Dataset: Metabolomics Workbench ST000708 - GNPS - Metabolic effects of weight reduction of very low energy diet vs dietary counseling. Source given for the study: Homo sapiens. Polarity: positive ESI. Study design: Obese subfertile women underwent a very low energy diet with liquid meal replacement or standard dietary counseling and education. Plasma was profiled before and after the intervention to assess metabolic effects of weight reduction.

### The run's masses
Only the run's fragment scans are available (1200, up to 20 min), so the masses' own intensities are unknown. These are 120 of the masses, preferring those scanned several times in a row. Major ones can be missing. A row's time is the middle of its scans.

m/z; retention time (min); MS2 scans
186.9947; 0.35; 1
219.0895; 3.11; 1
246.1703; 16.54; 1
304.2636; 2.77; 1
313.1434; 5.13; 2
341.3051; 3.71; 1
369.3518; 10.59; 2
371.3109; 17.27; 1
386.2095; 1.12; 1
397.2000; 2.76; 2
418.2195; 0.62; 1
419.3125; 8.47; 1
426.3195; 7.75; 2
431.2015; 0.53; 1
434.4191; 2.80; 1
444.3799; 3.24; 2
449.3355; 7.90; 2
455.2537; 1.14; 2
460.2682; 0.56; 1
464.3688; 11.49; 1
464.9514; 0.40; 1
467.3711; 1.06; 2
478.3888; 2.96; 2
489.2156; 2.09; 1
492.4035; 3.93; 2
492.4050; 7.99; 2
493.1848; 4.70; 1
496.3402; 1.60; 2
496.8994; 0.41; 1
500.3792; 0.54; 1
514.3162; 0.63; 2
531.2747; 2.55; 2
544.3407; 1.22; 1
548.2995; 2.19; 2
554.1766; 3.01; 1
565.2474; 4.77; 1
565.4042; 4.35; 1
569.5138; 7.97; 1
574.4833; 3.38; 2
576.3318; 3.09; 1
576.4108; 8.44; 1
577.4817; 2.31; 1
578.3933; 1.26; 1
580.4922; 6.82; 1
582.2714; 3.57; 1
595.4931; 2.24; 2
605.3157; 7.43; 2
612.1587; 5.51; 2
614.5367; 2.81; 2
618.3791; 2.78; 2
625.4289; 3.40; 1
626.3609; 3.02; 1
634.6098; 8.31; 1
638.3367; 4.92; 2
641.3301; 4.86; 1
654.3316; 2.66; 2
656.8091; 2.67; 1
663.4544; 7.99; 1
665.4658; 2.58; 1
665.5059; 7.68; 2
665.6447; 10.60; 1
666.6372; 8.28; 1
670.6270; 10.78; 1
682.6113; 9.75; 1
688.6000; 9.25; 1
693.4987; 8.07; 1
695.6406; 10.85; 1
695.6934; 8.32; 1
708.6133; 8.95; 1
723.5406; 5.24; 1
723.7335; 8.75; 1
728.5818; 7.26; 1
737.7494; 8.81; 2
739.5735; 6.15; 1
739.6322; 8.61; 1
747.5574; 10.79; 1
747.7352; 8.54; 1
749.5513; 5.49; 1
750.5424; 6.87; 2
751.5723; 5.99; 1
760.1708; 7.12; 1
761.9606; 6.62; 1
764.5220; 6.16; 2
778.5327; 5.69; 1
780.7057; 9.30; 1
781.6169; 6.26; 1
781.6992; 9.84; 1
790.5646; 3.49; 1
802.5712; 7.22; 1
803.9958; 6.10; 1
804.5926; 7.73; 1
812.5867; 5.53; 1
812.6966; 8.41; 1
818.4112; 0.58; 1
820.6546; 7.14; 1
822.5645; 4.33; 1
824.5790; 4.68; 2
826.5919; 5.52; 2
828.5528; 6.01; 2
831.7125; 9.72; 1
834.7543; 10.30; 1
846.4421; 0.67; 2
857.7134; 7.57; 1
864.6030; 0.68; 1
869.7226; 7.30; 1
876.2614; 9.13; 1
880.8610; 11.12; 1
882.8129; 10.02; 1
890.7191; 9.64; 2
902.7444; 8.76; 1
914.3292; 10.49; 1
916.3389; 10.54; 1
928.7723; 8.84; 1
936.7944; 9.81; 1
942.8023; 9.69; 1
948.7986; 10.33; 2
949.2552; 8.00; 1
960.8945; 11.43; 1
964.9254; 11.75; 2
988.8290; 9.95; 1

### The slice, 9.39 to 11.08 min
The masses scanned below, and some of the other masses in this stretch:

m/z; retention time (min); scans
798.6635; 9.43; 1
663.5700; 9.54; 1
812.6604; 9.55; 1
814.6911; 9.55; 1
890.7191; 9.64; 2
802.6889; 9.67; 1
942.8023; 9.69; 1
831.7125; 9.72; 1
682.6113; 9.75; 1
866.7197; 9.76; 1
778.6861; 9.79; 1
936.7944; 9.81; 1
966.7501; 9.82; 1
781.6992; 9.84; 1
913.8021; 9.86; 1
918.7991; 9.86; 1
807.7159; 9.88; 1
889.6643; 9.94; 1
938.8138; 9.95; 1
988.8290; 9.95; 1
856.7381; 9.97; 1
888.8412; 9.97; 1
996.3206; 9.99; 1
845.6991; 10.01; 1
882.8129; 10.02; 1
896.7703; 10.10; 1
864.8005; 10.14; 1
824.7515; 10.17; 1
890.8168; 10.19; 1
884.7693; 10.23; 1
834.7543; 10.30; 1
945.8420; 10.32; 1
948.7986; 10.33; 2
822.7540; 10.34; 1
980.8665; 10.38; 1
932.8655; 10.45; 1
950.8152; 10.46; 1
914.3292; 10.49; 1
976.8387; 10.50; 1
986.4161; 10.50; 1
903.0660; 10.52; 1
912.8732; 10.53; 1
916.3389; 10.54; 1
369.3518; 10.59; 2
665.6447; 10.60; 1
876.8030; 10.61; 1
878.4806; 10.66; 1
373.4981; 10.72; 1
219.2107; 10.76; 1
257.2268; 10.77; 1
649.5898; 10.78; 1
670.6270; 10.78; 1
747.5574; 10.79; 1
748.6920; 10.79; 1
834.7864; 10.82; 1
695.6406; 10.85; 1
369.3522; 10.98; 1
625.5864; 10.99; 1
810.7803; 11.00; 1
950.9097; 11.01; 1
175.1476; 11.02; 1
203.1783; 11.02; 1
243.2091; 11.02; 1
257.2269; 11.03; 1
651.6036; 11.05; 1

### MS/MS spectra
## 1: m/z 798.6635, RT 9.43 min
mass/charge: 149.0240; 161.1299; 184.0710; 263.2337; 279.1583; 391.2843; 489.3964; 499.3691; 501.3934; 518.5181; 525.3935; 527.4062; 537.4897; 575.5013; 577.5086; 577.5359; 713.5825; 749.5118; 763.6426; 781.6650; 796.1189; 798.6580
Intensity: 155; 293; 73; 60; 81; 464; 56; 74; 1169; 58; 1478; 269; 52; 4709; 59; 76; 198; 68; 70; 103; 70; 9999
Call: Tentative composition C50H88NO6+.
Annotated peaks:
- 391.2843 = C24H39O4+
- 501.3934 = C32H53O4+
- 525.3935 = C34H53O4+
- 575.5013 = C37H67O4+
- 798.6580 = precursor

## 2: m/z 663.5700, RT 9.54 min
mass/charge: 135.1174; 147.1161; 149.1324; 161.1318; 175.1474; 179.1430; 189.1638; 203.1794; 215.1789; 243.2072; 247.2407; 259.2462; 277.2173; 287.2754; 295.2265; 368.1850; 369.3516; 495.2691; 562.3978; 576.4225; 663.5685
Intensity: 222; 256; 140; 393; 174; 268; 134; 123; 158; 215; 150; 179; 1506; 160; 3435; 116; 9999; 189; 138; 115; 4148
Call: Likely formula C45H74O3 ([M+H]+, ion C45H75O3+). (p = 1.00). Likely class: Steroids and steroid derivatives.
Structure candidates for C45H74O3 [M+H]+, most likely first:
- CCCCCc1oc(CCCCCCC(=O)OC2CCC3(C)C(=CCC4C3CCC3(C)C(C(C)CCCC(C)C)CCC43)C2)c(C)c1C, p=0.14
- none of these, p=0.86
Annotated peaks:
- 277.2173 = C18H29O2+
- 295.2265 = C18H31O3+
- 369.3516 = C27H45+
- 663.5685 = precursor

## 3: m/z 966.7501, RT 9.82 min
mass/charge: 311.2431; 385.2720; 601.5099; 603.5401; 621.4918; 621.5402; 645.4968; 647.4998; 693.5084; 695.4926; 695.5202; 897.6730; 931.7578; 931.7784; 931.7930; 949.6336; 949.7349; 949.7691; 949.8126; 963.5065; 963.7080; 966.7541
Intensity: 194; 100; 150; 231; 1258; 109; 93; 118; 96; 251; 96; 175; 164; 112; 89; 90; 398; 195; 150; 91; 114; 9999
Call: Tentative composition C63H100NO6+. (p = 0.76). Likely class: Glycerolipids.
Annotated peaks:
- 385.2720 = C25H37O3+
- 601.5099 = C38H67NO4+•
- 621.4918 = C44H63NO+•
- 621.5402 = C46H69+
- 693.5084 = C44H69O6+
- 695.4926 = C46H65NO4+•
- 966.7541 = precursor

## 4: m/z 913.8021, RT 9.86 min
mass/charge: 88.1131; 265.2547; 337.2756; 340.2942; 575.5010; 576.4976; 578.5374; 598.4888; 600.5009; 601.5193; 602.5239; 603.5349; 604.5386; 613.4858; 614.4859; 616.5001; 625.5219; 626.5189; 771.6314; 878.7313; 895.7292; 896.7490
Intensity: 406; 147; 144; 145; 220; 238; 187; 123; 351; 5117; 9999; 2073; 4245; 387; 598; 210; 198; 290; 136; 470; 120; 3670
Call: Tentative composition C58H106NO6+.

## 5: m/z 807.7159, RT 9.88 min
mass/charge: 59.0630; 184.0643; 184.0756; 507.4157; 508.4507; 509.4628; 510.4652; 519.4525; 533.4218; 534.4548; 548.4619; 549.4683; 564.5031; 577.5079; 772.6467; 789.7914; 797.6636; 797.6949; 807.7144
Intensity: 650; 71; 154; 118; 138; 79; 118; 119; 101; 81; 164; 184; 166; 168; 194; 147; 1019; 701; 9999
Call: Tentative composition C49H95N2O6+. Another ion of the same compound would help confirm this.

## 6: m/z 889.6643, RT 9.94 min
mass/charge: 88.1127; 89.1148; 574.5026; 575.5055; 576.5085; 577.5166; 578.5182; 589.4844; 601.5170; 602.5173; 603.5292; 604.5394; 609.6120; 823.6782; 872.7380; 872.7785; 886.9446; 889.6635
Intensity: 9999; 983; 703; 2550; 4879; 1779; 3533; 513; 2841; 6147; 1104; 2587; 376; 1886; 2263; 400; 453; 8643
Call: Tentative composition C55H94KO6+. Another ion of the same compound would help confirm this. (p = 0.57).
Annotated peaks:
- 575.5055 = C37H67O4+
- 576.5085 = C37H68O4+•
- 577.5166 = C37H69O4+
- 578.5182 = C39H71K+•
- 589.4844 = C37H65O5+
- 601.5170 = C39H69O4+
- 602.5173 = C41H71K+•
- 603.5292 = C41H72K+
- 604.5394 = C39H72O4+•
- 889.6635 = precursor

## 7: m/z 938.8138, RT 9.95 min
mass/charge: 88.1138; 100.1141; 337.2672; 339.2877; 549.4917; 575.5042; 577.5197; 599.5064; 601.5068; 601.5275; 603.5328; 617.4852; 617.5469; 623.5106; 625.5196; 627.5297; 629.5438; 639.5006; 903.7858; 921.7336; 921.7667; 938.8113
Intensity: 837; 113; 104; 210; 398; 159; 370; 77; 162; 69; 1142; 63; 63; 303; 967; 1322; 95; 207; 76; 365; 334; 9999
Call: The ion is C60H108NO6+. (p = 0.98). Likely class: Glycerolipids.
Annotated peaks:
- 339.2877 = C21H39O3+
- 549.4917 = C38H63NO+•
- 575.5042 = C37H67O4+
- 577.5197 = C37H69O4+
- 599.5064 = C39H67O4+
- 601.5068 = C38H67NO4+•
- 603.5328 = C39H71O4+
- 623.5106 = C37H69NO6+•
- 625.5196 = C41H69O4+
- 639.5006 = C41H67O5+
- 903.7858 = C60H103O5+ loss of H2O + NH3
- 938.8113 = precursor

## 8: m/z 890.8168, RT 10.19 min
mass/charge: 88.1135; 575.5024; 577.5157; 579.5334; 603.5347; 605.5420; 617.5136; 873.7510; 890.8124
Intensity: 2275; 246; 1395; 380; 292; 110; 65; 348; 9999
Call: The ion is C56H108NO6+. A better scan would help confirm this.

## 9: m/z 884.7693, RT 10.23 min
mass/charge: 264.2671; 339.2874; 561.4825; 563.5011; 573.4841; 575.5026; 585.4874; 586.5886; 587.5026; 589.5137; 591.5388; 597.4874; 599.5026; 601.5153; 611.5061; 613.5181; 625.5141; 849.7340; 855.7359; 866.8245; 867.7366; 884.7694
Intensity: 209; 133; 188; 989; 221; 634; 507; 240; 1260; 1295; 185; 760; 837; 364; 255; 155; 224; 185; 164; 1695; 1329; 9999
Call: The ion is C56H102NO6+.

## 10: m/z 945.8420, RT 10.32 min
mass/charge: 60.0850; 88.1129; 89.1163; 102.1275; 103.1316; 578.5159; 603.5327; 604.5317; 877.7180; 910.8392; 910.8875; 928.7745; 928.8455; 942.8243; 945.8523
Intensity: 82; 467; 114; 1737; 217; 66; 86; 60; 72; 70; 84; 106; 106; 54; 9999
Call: By mass alone: 102.1275 C6H16N+, 88.1129 C5H14N+.

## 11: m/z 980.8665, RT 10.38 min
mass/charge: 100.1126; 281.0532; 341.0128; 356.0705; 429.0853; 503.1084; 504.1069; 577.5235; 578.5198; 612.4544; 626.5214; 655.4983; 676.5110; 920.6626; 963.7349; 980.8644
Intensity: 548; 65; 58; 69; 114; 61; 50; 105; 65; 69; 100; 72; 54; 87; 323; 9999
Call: Tentative composition C63H114NO6+. A better scan would help confirm this.

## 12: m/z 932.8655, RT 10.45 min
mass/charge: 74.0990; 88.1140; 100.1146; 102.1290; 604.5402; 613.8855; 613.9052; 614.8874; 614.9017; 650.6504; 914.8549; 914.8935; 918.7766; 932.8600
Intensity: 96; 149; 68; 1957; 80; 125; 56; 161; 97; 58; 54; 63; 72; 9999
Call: Tentative composition C59H114NO6+. A better scan would help confirm this.

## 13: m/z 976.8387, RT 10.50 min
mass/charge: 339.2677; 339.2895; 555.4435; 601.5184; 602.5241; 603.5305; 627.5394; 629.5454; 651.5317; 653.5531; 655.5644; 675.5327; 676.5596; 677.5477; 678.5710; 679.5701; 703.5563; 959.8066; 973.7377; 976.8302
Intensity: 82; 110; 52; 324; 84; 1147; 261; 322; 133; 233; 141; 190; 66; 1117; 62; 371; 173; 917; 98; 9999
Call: The ion is C63H110NO6+. (p = 0.99). Likely class: Glycerolipids.
Annotated peaks:
- 339.2677 = C24H35O+
- 339.2895 = C21H39O3+
- 555.4435 = C36H59O4+
- 601.5184 = C39H69O4+
- 627.5394 = C44H69NO+•
- 651.5317 = C43H71O4+
- 653.5531 = C43H73O4+
- 655.5644 = C43H75O4+
- 675.5327 = C45H71O4+
- 677.5477 = C45H73O4+
- 678.5710 = C41H76NO6+
- 679.5701 = C45H75O4+
- 703.5563 = C46H73NO4+•
- 959.8066 = C63H107O6+ loss of NH3
- 976.8302 = precursor

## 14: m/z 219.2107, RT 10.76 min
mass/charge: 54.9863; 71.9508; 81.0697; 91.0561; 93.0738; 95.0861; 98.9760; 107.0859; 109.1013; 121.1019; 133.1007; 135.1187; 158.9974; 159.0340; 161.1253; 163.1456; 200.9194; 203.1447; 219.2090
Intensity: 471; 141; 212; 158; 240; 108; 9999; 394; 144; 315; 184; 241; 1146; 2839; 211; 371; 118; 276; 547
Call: Tentative composition C16H27+. A better scan would help confirm this. Some main peaks are unassigned, so the spectrum may be mixed.

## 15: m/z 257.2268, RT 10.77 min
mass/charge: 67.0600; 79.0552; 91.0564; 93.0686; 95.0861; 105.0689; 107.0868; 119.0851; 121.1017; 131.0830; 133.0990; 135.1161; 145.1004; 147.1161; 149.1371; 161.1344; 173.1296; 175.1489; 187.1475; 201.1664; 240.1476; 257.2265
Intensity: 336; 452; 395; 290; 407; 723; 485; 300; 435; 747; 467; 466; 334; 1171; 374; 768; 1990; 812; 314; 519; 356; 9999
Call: The ion is C19H29+.

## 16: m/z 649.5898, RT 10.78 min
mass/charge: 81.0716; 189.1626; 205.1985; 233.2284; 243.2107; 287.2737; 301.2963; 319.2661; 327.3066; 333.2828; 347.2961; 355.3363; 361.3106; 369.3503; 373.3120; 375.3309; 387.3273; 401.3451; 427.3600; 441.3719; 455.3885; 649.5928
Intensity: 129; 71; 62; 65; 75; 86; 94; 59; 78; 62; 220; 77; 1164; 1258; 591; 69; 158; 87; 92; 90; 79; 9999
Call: Tentatively the lipid CE 18:2 (C45H76O2, [M+H]+). (p = 0.56).
Annotated peaks:
- 243.2107 = C18H27+
- 287.2737 = C21H35+
- 327.3066 = C24H39+
- 347.2961 = C23H39O2+
- 355.3363 = C26H43+
- 361.3106 = C24H41O2+
- 369.3503 = C27H45+
- 373.3120 = C25H41O2+
- 387.3273 = C26H43O2+
- 441.3719 = C30H49O2+
- 455.3885 = C31H51O2+
- 649.5928 = precursor

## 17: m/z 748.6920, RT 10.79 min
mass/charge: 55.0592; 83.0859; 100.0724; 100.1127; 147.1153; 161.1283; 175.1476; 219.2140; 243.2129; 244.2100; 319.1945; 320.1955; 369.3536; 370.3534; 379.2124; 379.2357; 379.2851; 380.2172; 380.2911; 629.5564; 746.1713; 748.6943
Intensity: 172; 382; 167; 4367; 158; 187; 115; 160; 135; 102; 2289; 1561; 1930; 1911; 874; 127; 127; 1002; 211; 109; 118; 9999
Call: Tentative composition C51H90NO2+.

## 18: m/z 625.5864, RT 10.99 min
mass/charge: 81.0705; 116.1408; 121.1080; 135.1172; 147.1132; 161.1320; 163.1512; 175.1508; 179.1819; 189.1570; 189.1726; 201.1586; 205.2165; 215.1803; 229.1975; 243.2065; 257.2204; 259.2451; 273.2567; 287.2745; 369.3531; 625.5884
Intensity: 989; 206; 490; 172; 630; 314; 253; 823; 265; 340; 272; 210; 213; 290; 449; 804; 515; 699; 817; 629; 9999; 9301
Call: By mass alone: 81.0705 C6H9+. Ranked ion formulas (unconfirmed): C38H77N2O4+ 0.16.

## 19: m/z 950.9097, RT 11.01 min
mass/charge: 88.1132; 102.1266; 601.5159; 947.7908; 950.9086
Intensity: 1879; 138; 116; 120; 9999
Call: Tentative composition C60H120NO6+.

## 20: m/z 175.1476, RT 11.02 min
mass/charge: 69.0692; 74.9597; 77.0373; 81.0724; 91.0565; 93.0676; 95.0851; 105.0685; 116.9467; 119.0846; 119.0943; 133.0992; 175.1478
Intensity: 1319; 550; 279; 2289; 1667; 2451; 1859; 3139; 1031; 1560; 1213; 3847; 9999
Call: Tentative composition C13H19+. May be an in-source fragment.

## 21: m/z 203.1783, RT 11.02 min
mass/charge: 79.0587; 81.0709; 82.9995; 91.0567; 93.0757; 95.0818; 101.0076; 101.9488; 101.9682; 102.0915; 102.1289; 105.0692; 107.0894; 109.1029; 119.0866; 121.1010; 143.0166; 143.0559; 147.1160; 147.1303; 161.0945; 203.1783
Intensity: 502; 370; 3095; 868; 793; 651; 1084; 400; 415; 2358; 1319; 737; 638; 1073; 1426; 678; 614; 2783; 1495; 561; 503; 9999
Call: Tentative composition C15H23+. This spectrum alone may not be enough to confirm it.

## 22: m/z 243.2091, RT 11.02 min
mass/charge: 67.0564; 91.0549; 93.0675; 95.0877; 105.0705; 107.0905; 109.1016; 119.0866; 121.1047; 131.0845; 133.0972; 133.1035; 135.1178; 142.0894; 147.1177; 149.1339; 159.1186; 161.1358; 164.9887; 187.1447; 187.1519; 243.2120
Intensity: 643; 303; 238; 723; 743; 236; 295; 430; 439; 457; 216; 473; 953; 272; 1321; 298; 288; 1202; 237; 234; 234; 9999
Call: Tentative composition C18H27+. A better scan would help confirm this.

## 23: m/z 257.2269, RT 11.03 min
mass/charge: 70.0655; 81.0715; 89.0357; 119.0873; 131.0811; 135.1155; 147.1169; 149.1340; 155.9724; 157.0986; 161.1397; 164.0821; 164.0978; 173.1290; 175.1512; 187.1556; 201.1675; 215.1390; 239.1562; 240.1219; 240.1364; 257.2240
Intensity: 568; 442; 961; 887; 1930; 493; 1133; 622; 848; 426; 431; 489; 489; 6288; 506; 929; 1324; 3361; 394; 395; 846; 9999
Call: By mass alone: 147.1169 C11H15+.

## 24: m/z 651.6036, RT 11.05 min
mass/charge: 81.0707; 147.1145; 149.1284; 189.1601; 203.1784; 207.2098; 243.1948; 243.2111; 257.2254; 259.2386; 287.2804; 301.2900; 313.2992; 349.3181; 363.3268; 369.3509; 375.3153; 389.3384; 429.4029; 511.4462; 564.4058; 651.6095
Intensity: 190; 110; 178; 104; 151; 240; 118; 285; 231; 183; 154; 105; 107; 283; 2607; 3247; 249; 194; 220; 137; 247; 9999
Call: Tentatively the lipid CE 18:1 (C45H78O2, [M+H]+). (p = 0.57).
Annotated peaks:
- 81.0707 = C6H9+
- 203.1784 = C15H23+
- 207.2098 = C15H27+
- 243.2111 = C18H27+
- 257.2254 = C19H29+
- 363.3268 = C24H43O2+
- 369.3509 = C27H45+
- 651.6095 = precursor

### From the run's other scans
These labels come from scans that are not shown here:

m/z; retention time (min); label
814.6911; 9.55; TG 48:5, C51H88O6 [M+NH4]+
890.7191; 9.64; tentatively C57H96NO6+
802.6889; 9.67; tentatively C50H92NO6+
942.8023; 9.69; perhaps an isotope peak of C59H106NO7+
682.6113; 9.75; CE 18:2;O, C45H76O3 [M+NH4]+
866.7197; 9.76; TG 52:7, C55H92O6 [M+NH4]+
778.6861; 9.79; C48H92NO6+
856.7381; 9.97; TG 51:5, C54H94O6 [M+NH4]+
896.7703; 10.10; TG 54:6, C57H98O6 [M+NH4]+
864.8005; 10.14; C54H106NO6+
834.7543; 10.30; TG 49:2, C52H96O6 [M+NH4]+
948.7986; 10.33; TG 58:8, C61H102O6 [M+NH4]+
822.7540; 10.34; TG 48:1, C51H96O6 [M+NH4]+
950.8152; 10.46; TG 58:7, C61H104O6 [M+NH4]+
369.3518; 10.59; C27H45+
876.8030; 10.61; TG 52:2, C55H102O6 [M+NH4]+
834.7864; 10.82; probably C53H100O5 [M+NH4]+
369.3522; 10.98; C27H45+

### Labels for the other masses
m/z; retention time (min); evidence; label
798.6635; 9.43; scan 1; tentatively C50H88NO6+
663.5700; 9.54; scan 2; probably C45H74O3 [M+H]+
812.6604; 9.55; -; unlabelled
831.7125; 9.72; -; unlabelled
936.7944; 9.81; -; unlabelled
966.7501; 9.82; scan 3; tentatively C63H100NO6+
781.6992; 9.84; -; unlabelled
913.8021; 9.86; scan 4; perhaps an isotope peak of C58H106NO6+
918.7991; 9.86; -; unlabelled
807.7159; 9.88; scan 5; tentatively C49H95N2O6+
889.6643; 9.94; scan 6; tentatively C55H94KO6+
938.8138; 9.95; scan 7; C60H108NO6+
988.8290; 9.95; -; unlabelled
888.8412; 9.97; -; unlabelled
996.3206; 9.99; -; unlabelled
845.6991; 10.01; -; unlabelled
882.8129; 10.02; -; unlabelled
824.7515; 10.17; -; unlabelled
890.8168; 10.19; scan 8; probably C56H108NO6+
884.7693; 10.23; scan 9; probably C56H102NO6+
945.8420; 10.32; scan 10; unlabelled
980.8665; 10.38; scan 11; tentatively C63H114NO6+
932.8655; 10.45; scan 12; tentatively C59H114NO6+
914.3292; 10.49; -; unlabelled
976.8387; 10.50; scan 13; C63H110NO6+
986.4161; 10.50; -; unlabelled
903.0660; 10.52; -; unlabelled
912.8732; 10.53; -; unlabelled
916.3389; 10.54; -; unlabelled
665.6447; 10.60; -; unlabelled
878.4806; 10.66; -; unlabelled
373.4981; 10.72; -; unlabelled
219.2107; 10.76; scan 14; tentatively C16H27+ (the spectrum may be mixed)
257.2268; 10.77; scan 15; probably C19H29+
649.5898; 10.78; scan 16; tentatively CE 18:2, C45H76O2 [M+H]+
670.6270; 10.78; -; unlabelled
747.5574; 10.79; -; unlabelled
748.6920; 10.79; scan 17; tentatively C51H90NO2+
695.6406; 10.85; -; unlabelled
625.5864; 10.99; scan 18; unlabelled
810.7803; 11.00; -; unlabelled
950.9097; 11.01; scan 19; tentatively C60H120NO6+
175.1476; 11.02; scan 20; tentatively C13H19+
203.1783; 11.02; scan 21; tentatively C15H23+
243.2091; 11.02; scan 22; tentatively C18H27+
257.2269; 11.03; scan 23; unlabelled
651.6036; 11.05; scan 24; tentatively CE 18:1, C45H78O2 [M+H]+